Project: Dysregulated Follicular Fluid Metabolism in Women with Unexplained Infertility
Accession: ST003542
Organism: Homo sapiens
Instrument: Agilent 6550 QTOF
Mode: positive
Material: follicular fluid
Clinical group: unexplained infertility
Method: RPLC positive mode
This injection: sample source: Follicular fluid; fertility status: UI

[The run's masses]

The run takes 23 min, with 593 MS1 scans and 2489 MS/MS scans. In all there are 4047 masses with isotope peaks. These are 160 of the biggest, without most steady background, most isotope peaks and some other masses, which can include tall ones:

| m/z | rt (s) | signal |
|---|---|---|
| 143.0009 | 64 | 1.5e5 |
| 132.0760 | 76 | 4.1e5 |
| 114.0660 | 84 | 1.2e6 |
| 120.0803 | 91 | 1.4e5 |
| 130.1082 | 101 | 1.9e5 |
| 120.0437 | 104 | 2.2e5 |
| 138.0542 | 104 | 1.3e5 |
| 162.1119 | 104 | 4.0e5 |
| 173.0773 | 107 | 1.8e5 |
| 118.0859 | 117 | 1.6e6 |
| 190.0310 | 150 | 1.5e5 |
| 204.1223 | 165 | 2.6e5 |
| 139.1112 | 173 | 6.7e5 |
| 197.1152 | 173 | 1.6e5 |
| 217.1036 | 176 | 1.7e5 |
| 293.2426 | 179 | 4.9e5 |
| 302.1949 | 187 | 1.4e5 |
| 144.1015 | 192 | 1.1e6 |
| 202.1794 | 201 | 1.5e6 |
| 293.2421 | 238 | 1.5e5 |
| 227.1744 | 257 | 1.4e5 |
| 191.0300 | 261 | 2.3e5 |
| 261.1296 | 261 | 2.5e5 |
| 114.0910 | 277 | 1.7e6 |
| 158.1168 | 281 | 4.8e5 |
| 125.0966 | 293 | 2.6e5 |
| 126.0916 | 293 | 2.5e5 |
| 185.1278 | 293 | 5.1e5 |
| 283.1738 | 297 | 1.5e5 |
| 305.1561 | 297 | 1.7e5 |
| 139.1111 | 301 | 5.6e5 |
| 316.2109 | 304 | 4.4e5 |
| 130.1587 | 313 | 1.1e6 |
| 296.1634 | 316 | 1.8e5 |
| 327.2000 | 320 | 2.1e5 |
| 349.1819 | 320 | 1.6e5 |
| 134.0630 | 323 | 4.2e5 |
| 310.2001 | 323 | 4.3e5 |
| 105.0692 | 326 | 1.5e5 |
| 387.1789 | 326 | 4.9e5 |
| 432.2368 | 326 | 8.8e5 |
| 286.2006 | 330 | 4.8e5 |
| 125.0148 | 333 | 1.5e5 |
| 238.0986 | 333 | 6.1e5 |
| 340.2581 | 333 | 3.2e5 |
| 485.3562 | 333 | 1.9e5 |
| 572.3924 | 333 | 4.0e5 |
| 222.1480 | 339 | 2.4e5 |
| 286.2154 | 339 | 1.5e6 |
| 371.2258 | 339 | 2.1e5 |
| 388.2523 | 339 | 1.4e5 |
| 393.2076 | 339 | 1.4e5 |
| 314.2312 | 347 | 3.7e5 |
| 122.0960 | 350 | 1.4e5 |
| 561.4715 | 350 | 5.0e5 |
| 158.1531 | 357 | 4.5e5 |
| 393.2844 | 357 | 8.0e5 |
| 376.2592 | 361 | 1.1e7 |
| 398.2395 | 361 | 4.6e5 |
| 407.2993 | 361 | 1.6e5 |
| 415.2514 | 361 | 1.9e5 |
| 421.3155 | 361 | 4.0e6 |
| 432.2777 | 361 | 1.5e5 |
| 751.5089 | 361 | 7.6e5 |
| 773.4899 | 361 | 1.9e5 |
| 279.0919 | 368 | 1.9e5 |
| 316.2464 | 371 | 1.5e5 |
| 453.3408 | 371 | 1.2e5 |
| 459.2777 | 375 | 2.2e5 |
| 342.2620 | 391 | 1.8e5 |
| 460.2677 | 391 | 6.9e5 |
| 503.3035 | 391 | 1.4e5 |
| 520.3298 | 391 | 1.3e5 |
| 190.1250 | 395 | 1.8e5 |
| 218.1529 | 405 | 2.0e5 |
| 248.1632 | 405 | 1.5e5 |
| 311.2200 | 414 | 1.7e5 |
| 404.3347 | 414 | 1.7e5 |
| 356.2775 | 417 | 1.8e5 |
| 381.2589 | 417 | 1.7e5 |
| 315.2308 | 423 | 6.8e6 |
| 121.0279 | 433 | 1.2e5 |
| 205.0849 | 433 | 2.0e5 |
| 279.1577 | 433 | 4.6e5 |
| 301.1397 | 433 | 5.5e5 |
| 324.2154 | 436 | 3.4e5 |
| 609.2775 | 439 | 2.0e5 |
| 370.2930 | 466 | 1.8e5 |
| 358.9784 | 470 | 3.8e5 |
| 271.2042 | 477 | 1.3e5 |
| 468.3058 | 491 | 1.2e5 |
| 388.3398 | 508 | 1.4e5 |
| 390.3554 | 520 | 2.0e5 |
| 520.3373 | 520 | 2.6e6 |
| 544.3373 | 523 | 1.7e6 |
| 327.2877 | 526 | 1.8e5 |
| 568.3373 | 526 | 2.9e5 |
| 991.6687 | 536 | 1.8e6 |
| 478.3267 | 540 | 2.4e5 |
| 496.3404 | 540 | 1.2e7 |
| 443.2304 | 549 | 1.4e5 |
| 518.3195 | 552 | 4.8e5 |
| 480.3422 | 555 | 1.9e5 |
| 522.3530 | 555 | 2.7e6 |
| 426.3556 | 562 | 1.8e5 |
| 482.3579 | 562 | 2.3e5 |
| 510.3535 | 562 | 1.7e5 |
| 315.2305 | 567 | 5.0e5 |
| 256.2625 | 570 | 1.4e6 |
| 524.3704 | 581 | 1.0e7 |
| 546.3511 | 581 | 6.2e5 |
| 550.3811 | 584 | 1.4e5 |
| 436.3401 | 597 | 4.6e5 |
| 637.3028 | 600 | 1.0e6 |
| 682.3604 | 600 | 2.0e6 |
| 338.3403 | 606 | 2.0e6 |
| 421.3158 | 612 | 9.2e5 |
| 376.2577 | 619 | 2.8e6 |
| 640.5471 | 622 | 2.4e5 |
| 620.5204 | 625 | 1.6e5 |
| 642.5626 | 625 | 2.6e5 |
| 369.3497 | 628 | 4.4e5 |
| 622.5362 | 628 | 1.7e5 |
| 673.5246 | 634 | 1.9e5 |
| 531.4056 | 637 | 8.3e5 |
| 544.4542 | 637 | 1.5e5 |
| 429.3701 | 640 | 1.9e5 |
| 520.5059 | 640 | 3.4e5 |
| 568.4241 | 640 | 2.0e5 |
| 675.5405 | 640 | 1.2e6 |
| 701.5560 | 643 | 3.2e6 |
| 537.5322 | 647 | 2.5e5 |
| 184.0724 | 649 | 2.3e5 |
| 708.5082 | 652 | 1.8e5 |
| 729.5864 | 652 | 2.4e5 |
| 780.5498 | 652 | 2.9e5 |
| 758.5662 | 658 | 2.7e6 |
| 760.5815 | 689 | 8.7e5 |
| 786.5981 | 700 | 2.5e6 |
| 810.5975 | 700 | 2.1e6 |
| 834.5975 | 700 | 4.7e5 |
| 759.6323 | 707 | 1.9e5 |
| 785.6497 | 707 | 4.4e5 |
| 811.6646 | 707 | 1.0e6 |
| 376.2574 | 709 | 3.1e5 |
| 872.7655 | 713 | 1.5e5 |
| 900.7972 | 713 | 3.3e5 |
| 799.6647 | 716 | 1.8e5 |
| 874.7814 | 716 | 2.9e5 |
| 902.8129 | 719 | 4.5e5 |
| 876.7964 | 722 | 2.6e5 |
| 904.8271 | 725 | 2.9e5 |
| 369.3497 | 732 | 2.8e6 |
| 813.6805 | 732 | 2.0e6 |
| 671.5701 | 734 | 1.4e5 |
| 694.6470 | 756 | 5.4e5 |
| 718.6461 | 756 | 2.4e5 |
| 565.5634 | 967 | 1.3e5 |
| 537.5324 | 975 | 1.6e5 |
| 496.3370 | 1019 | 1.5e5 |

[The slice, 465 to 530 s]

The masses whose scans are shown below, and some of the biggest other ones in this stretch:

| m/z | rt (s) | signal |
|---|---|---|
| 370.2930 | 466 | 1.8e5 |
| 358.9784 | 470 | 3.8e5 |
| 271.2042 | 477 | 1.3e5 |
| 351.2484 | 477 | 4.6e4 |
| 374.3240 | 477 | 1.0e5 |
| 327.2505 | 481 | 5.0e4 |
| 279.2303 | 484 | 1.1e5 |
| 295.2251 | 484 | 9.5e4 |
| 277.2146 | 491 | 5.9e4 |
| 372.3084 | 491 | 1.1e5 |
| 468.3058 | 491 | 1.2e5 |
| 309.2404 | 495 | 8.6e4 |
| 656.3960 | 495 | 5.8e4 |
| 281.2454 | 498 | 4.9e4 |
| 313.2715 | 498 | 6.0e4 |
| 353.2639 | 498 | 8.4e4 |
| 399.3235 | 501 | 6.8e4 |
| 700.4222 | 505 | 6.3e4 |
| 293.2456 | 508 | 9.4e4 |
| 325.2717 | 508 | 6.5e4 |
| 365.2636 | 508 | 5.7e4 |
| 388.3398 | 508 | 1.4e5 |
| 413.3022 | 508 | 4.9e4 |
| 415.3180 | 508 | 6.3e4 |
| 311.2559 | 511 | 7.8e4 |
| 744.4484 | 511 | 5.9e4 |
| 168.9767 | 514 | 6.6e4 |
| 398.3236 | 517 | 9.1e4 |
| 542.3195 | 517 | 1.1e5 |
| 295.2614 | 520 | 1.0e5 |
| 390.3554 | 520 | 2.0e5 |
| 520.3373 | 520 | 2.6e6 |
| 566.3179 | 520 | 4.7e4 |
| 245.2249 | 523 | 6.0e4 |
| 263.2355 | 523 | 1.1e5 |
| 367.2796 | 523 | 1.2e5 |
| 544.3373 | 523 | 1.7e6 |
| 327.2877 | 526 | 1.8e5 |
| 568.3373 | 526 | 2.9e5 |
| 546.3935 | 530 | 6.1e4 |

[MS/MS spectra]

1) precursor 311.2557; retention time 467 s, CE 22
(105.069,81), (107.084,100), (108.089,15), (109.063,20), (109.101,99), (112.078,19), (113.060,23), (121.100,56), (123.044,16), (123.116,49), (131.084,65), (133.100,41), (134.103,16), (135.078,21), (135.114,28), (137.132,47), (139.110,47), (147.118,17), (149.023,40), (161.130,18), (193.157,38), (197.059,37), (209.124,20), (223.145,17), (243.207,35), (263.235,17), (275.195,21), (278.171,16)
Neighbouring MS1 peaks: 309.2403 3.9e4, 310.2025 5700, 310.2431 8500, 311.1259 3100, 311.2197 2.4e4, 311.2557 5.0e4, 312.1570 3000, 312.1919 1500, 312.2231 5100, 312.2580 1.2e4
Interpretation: Best ion formula, uncertain: C19H35O3+. Confidence 0.87.
Candidates for C19H34O3 [M+H]+, with the chance of each: S-Methoprene, COC(C)(C)CCCC(C)CC=CC(C)=CC(=O)OC(C)C 0.25; other 0.75
Fragment ions: 105.069 C8H9+; 107.084 C8H11+; 109.063 C7H9O+; 109.101 C8H13+; 121.100 C9H13+; 123.044 C7H7O2+; 123.116 C9H15+; 133.100 C10H13+; 137.132 C10H17+; 193.157 C13H21O+; 263.235 C18H31O+

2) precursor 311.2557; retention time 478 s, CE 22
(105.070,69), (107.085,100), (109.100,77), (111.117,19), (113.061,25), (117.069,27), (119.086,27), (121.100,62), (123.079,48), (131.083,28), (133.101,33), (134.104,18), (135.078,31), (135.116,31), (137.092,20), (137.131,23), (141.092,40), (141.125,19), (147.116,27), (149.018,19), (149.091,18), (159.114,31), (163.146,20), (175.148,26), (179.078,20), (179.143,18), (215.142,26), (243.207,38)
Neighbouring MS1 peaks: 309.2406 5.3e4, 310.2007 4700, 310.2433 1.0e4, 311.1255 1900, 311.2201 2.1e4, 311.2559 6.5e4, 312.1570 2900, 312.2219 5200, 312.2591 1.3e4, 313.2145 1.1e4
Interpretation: The ion is C19H35O3+. A better scan would help confirm this.

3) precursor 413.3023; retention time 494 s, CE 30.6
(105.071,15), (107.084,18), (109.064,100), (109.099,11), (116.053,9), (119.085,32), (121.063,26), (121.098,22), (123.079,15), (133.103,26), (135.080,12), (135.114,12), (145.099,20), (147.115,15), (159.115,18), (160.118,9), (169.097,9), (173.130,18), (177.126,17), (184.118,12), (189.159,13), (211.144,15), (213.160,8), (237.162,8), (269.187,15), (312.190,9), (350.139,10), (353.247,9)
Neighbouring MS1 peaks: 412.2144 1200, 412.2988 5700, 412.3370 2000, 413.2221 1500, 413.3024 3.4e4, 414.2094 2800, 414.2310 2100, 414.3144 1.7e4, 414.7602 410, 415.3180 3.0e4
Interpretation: C27H41O3+; most likely C27H40O3 as [M+H]+. No structure assigned. A better scan would help confirm this. Confidence 0.85.
Candidates for C27H40O3 [M+H]+, with the chance of each: spirost-4-en-3-one, CC1CCC2(OC1)OC1CC3C4CCC5=CC(=O)CCC5(C)C4CCC3(C)C1C2C 0.07; Testosterone cypionate, CC12CCC(=O)C=C1CCC1C2CCC2(C)C(OC(=O)CCC3CCCC3)CCC12 0.06; CC(CCCC(C)C1C=CC2C3CCC4=CC(=O)CCC4(C)C3CCC12C)C(=O)O 0.04; other 0.83
Fragment ions: 107.084 C8H11+; 109.064 C7H9O+; 119.085 C9H11+; 123.079 C8H11O+; 135.080 C9H11O+; 145.099 C11H13+; 147.115 C11H15+; 159.115 C12H15+; 177.126 C12H17O+; 237.162 C18H21+

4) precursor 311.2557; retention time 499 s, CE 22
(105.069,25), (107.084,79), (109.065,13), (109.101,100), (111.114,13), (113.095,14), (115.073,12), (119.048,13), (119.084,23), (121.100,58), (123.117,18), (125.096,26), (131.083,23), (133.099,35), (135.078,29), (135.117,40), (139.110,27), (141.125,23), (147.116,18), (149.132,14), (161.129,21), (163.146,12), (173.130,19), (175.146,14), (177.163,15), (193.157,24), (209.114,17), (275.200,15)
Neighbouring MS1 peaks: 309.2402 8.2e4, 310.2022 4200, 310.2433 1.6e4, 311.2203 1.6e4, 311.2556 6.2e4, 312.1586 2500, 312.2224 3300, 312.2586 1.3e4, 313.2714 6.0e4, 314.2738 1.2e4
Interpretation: Best ion formula, uncertain: C19H35O3+. Confidence 0.84.
Fragment ions: 105.069 C8H9+; 107.084 C8H11+; 109.065 C7H9O+; 109.101 C8H13+; 113.095 C7H13O+; 119.048 C8H7O+; 119.084 C9H11+; 121.100 C9H13+; 123.117 C9H15+; 135.117 C10H15+; 139.110 C9H15O+; 147.116 C11H15+; 149.132 C11H17+; 163.146 C12H19+; 177.163 C13H21+; 193.157 C13H21O+

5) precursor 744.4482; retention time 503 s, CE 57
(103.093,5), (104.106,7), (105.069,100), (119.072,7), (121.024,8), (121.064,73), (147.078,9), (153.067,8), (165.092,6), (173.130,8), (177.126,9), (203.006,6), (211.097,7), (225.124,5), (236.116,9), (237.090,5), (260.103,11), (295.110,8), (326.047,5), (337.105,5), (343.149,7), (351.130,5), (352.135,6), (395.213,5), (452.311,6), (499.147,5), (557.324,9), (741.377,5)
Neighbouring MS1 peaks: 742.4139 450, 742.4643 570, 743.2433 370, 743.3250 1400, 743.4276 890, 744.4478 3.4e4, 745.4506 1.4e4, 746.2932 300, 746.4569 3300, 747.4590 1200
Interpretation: By mass alone: 121.064 C8H9O+, 105.069 C8H9+, 104.106 C5H14NO+.

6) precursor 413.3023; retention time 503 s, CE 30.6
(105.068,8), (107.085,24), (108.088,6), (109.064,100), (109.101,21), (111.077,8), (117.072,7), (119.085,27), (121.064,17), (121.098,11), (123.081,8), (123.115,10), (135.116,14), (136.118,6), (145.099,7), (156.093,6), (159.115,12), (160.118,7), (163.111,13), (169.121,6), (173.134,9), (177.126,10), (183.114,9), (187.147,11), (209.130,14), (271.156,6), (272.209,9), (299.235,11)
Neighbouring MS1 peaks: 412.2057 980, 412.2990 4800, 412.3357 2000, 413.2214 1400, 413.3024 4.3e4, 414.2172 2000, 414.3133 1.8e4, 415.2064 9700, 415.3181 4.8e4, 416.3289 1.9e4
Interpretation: C27H41O3+; most likely C27H40O3 as [M+H]+. No structure assigned. Confidence 0.92.
Candidates for C27H40O3 [M+H]+, with the chance of each: spirost-4-en-3-one, CC1CCC2(OC1)OC1CC3C4CCC5=CC(=O)CCC5(C)C4CCC3(C)C1C2C 0.07; Testosterone cypionate, CC12CCC(=O)C=C1CCC1C2CCC2(C)C(OC(=O)CCC3CCCC3)CCC12 0.06; CC(CCCC(C)C1C=CC2C3CCC4=CC(=O)CCC4(C)C3CCC12C)C(=O)O 0.04; other 0.83
Fragment ions: 107.085 C8H11+; 109.064 C7H9O+; 109.101 C8H13+; 119.085 C9H11+; 121.064 C8H9O+; 135.116 C10H15+; 163.111 C11H15O+; 169.121 C10H17O2+; 177.126 C12H17O+; 187.147 C14H19+; 209.130 C16H17+; 299.235 C21H31O+

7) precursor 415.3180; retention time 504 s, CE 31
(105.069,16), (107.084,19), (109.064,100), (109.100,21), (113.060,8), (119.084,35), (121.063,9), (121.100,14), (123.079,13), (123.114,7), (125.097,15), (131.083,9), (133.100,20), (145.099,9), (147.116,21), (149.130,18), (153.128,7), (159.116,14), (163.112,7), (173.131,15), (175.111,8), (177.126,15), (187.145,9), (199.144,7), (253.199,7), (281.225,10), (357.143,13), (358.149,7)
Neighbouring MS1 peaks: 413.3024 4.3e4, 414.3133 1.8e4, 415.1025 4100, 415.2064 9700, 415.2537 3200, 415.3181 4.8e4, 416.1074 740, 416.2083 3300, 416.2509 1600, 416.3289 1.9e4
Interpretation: C27H43O3+; most likely C27H42O3 as [M+H]+. No structure assigned. Confidence 0.91. Likely class: Steroids and steroid derivatives.
Fragment ions: 105.069 C8H9+; 107.084 C8H11+; 109.064 C7H9O+; 109.100 C8H13+; 113.060 C6H9O2+; 119.084 C9H11+; 121.063 C8H9O+; 121.100 C9H13+; 123.079 C8H11O+; 133.100 C10H13+; 147.116 C11H15+; 159.116 C12H15+; 173.131 C13H17+; 175.111 C12H15O+; 177.126 C12H17O+; 281.225 C21H29+

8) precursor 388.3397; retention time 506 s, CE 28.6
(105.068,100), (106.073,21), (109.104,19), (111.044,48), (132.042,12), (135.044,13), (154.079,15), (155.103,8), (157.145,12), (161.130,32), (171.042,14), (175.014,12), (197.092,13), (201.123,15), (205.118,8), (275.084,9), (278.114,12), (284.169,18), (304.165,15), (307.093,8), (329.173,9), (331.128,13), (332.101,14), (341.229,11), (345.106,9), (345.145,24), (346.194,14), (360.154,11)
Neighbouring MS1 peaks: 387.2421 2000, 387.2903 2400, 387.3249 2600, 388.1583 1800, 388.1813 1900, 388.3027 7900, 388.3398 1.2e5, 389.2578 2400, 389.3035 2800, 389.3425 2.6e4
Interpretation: Best ion formula, uncertain: C22H46NO4+. Some main peaks are unassigned, so the spectrum may be mixed.

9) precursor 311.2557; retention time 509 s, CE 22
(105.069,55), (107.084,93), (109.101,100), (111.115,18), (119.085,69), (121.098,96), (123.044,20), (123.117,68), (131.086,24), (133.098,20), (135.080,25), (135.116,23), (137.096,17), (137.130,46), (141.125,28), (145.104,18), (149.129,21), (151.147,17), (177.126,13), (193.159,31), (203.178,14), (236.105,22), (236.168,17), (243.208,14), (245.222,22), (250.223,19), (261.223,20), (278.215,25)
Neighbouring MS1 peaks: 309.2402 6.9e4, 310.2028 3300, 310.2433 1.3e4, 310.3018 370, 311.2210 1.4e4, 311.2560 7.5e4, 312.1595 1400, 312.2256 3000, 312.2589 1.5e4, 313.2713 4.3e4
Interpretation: Best ion formula, uncertain: C19H35O3+.

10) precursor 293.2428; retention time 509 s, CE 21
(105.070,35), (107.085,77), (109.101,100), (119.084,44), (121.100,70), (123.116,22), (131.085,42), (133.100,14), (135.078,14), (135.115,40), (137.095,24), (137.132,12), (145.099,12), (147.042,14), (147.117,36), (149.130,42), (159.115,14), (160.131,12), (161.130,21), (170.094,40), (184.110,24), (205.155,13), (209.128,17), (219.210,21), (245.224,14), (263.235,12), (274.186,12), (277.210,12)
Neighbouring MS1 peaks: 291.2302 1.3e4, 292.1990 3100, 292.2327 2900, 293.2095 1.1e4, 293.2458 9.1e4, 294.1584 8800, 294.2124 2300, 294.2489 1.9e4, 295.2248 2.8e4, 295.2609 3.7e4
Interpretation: [M+H]+ of C14H32N2O4, probably Edetol, CC(O)CN(CCN(CC(C)O)CC(C)O)CC(C)O. A better scan would help confirm this. Confidence 0.74.
Candidates for C14H32N2O4 [M+H]+, with the chance of each: Edetol, CC(O)CN(CCN(CC(C)O)CC(C)O)CC(C)O 0.74; other 0.26
Fragment ions: 105.070 C8H9+; 107.085 C8H11+; 109.101 C8H13+; 119.084 C9H11+; 121.100 C9H13+; 123.116 C9H15+; 131.085 C10H11+; 133.100 C10H13+; 135.115 C10H15+; 137.095 C9H13O+; 137.132 C10H17+; 159.115 C12H15+; 160.131 C8H18NO2+ from *CCN(CC(C)O)CC(C)O; 277.210 C13H29N2O4+

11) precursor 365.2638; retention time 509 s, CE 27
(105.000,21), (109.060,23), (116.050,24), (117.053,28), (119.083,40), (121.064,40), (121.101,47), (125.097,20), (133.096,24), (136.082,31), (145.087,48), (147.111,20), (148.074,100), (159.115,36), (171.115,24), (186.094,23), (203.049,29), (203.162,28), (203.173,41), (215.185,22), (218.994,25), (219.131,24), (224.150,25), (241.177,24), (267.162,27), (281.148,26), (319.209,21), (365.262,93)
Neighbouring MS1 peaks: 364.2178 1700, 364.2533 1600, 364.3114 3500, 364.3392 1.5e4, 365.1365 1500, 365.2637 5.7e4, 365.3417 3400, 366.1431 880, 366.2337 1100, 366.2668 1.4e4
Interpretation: By mass alone: 159.115 C12H15+, 147.111 C6H15N2O2+, 133.096 C5H13N2O2+, 121.101 C9H13+, 117.053 C5H9O3+.

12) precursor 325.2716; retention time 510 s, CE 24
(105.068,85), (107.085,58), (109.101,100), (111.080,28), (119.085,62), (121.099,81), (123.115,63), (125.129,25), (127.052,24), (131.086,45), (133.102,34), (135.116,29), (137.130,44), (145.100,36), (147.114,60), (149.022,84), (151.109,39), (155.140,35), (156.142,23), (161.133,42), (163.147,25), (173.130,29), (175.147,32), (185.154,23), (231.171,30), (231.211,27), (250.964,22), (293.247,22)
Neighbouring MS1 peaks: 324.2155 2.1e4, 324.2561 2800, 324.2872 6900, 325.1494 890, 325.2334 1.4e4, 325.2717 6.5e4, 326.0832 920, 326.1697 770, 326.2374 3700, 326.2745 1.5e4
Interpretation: Best ion formula, uncertain: C20H37O3+. The call may need more than this one scan. Some main peaks are unassigned, so the spectrum may be mixed.

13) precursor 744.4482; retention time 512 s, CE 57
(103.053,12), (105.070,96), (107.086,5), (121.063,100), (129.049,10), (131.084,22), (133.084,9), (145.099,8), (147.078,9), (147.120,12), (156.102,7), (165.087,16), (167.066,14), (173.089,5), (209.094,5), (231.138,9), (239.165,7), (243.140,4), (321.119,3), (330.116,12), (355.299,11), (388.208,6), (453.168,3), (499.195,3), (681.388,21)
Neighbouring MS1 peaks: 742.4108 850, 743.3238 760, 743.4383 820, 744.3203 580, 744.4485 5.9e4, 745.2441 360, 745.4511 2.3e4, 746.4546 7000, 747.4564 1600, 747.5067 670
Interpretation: By mass alone: 105.070 C8H9+, 103.053 C8H7+.

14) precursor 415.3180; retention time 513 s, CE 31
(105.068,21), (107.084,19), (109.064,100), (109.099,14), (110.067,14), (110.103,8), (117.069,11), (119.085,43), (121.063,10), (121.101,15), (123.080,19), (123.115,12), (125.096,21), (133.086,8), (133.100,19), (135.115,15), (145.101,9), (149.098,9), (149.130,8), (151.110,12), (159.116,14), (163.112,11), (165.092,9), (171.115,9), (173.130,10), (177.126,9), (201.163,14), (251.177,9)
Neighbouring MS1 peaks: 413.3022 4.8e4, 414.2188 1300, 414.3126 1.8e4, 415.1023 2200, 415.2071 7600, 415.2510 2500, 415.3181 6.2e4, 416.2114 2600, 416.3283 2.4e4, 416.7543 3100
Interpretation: C27H43O3+; most likely C27H42O3 as [M+H]+. No structure assigned. Confidence 0.91. Likely class: Steroids and steroid derivatives.
Fragment ions: 107.084 C8H11+; 109.064 C7H9O+; 117.069 C9H9+; 119.085 C9H11+; 121.101 C9H13+; 123.080 C8H11O+; 125.096 C8H13O+; 133.100 C10H13+; 145.101 C11H13+; 151.110 C10H15O+; 159.116 C12H15+; 171.115 C13H15+; 177.126 C12H17O+; 201.163 C15H21+

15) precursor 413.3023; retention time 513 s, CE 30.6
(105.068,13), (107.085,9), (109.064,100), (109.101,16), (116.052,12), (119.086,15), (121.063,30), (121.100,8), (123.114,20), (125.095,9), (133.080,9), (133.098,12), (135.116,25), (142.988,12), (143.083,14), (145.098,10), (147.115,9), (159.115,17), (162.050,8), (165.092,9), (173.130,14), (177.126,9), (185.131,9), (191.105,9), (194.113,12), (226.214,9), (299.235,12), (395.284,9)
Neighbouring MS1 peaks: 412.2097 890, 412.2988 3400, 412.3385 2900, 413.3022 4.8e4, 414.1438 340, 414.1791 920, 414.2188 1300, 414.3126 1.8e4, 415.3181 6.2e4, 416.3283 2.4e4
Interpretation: C27H41O3+; most likely C27H40O3 as [M+H]+. No structure assigned. Confidence 0.85. Likely class: Steroids and steroid derivatives. A better scan would help confirm this.
Fragment ions: 107.085 C8H11+; 109.064 C7H9O+; 109.101 C8H13+; 119.086 C9H11+; 121.100 C9H13+; 125.095 C8H13O+; 135.116 C10H15+; 147.115 C11H15+; 159.115 C12H15+; 177.126 C12H17O+; 185.131 C14H17+; 191.105 C12H15O2+; 299.235 C21H31O+

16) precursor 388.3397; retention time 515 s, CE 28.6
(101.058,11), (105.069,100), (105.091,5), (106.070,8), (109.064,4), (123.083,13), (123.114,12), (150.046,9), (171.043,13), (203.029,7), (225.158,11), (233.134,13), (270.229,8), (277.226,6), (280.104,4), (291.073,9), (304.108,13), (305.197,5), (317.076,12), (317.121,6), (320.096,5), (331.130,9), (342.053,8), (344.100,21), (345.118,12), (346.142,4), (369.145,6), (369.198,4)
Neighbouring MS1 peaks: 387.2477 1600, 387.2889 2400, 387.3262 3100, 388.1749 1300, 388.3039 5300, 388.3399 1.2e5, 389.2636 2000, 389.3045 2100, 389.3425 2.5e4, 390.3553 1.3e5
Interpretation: By mass alone: 105.069 C8H9+. Tentative formulas, best first: C22H46NO4+ 0.13.

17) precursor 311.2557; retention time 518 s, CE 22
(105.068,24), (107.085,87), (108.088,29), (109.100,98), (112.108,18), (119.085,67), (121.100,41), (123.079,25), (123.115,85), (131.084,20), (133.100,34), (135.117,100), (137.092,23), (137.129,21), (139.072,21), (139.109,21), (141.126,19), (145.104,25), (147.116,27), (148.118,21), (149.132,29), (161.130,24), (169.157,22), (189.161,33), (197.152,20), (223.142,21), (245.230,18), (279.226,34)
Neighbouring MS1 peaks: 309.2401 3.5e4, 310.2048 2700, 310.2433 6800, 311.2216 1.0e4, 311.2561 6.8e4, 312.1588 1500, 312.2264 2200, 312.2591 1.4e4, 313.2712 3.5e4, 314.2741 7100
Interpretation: Best ion formula, uncertain: C19H35O3+. Confidence 0.83.
Fragment ions: 105.068 C8H9+; 107.085 C8H11+; 109.100 C8H13+; 119.085 C9H11+; 121.100 C9H13+; 123.079 C8H11O+; 123.115 C9H15+; 131.084 C10H11+; 133.100 C10H13+; 135.117 C10H15+; 141.126 C9H17O+; 147.116 C11H15+; 149.132 C11H17+; 169.157 C11H21O+; 197.152 C12H21O2+

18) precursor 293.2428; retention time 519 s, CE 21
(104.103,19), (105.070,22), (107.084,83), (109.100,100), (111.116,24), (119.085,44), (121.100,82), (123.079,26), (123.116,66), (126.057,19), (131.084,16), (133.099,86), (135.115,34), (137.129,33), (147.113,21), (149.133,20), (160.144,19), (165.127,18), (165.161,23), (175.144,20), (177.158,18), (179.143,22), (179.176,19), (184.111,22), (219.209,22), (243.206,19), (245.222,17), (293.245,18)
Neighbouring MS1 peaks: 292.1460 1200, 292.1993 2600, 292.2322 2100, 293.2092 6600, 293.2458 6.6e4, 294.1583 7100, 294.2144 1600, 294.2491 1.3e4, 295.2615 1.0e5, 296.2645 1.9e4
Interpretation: Appears at about the same time as scan 12, whose fragments include this mass, so it may be a piece broken off in the ion source. Without that clue: [M+H]+ of C14H32N2O4; best candidate, uncertain: Edetol, CC(O)CN(CCN(CC(C)O)CC(C)O)CC(C)O. A better scan would help confirm this. Confidence 0.64.
Candidates for C14H32N2O4 [M+H]+, with the chance of each: Edetol, CC(O)CN(CCN(CC(C)O)CC(C)O)CC(C)O 0.64; other 0.36
Fragment ions: 105.070 C8H9+; 107.084 C8H11+; 109.100 C8H13+; 111.116 C8H15+; 119.085 C9H11+; 121.100 C9H13+; 123.079 C8H11O+; 123.116 C9H15+; 135.115 C10H15+; 147.113 C6H15N2O2+; 165.127 C11H17O+; 175.144 C8H19N2O2+; 177.158 C8H21N2O2+; 179.143 C12H19O+; 243.206 C13H27N2O2+

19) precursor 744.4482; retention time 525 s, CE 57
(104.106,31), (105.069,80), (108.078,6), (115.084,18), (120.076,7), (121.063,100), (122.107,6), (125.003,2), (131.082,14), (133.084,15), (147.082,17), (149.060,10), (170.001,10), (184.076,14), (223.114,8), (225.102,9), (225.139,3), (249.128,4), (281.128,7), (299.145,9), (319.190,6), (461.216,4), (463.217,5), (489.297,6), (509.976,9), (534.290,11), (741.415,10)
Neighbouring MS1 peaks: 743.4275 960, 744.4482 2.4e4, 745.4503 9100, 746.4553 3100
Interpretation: By mass alone: 105.069 C8H9+, 104.106 C5H14NO+. Often a marker: 104.106 (choline); isomers are possible.

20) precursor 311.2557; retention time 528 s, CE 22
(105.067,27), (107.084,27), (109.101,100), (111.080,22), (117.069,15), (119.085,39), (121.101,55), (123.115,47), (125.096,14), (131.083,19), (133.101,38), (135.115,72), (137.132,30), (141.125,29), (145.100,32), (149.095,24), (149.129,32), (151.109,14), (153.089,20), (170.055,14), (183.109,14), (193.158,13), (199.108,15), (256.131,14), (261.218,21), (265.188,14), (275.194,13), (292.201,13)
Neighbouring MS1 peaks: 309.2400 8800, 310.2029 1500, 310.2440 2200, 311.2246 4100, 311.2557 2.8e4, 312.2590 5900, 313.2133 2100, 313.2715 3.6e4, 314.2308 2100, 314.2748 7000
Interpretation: Best ion formula, uncertain: C19H35O3+. A better scan would help confirm this. Confidence 0.81.
Fragment ions: 107.084 C8H11+; 109.101 C8H13+; 111.080 C7H11O+; 117.069 C9H9+; 119.085 C9H11+; 121.101 C9H13+; 125.096 C8H13O+; 133.101 C10H13+; 135.115 C10H15+; 137.132 C10H17+; 145.100 C11H13+; 149.095 C10H13O+; 193.158 C13H21O+

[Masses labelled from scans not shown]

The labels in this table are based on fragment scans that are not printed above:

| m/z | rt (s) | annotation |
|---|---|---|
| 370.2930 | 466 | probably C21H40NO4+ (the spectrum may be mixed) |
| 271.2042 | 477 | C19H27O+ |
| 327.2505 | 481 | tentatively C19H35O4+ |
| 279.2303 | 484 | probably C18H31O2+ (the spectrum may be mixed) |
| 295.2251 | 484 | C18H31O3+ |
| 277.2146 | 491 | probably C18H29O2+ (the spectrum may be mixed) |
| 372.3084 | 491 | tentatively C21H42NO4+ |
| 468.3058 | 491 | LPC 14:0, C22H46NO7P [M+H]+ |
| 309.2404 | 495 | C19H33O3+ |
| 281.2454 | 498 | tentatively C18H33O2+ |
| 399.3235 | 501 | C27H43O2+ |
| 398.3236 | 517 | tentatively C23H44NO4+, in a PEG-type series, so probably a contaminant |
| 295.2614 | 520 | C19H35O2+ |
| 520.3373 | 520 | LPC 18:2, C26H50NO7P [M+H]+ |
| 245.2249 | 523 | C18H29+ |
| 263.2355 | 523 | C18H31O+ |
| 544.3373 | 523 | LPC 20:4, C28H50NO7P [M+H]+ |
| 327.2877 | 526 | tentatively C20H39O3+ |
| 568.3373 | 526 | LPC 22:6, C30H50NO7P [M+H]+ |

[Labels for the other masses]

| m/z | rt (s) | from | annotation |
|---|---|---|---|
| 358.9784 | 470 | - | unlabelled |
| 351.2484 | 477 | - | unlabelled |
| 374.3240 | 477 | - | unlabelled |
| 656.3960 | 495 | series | probably a PEG-type polymer or detergent, one of a series with steps of C2H4O |
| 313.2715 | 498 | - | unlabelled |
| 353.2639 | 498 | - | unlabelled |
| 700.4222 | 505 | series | probably a PEG-type polymer or detergent, one of a series with steps of C2H4O |
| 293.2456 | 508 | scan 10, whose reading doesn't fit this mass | unlabelled |
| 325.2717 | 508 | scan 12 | tentatively C20H37O3+ (the spectrum may be mixed) |
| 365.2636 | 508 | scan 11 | unlabelled |
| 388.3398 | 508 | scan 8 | tentatively C22H46NO4+ (the spectrum may be mixed) |
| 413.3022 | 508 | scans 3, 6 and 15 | probably C27H40O3 [M+H]+ |
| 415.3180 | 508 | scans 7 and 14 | probably C27H42O3 [M+H]+ |
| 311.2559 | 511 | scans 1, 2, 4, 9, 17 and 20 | tentatively C19H35O3+ |
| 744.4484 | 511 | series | probably a PEG-type polymer or detergent, one of a series with steps of C2H4O |
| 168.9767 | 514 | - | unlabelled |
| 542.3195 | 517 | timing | probably [M+Na]+ of the molecule that gives 520.3373 (LPC 18:2) |
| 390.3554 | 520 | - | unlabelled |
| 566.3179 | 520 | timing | probably [M+Na]+ of the molecule that gives 544.3373 (LPC 20:4) |
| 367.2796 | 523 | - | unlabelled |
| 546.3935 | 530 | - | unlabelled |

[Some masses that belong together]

- At 520 s, 2 masses probably come from one molecule, LPC 18:2 (C26H50NO7P): 520.3373 [M+H]+ and 542.3195 [M+Na]+.
- At 523 s, 2 masses probably come from one molecule, LPC 20:4 (C28H50NO7P): 544.3373 [M+H]+ and 566.3179 [M+Na]+.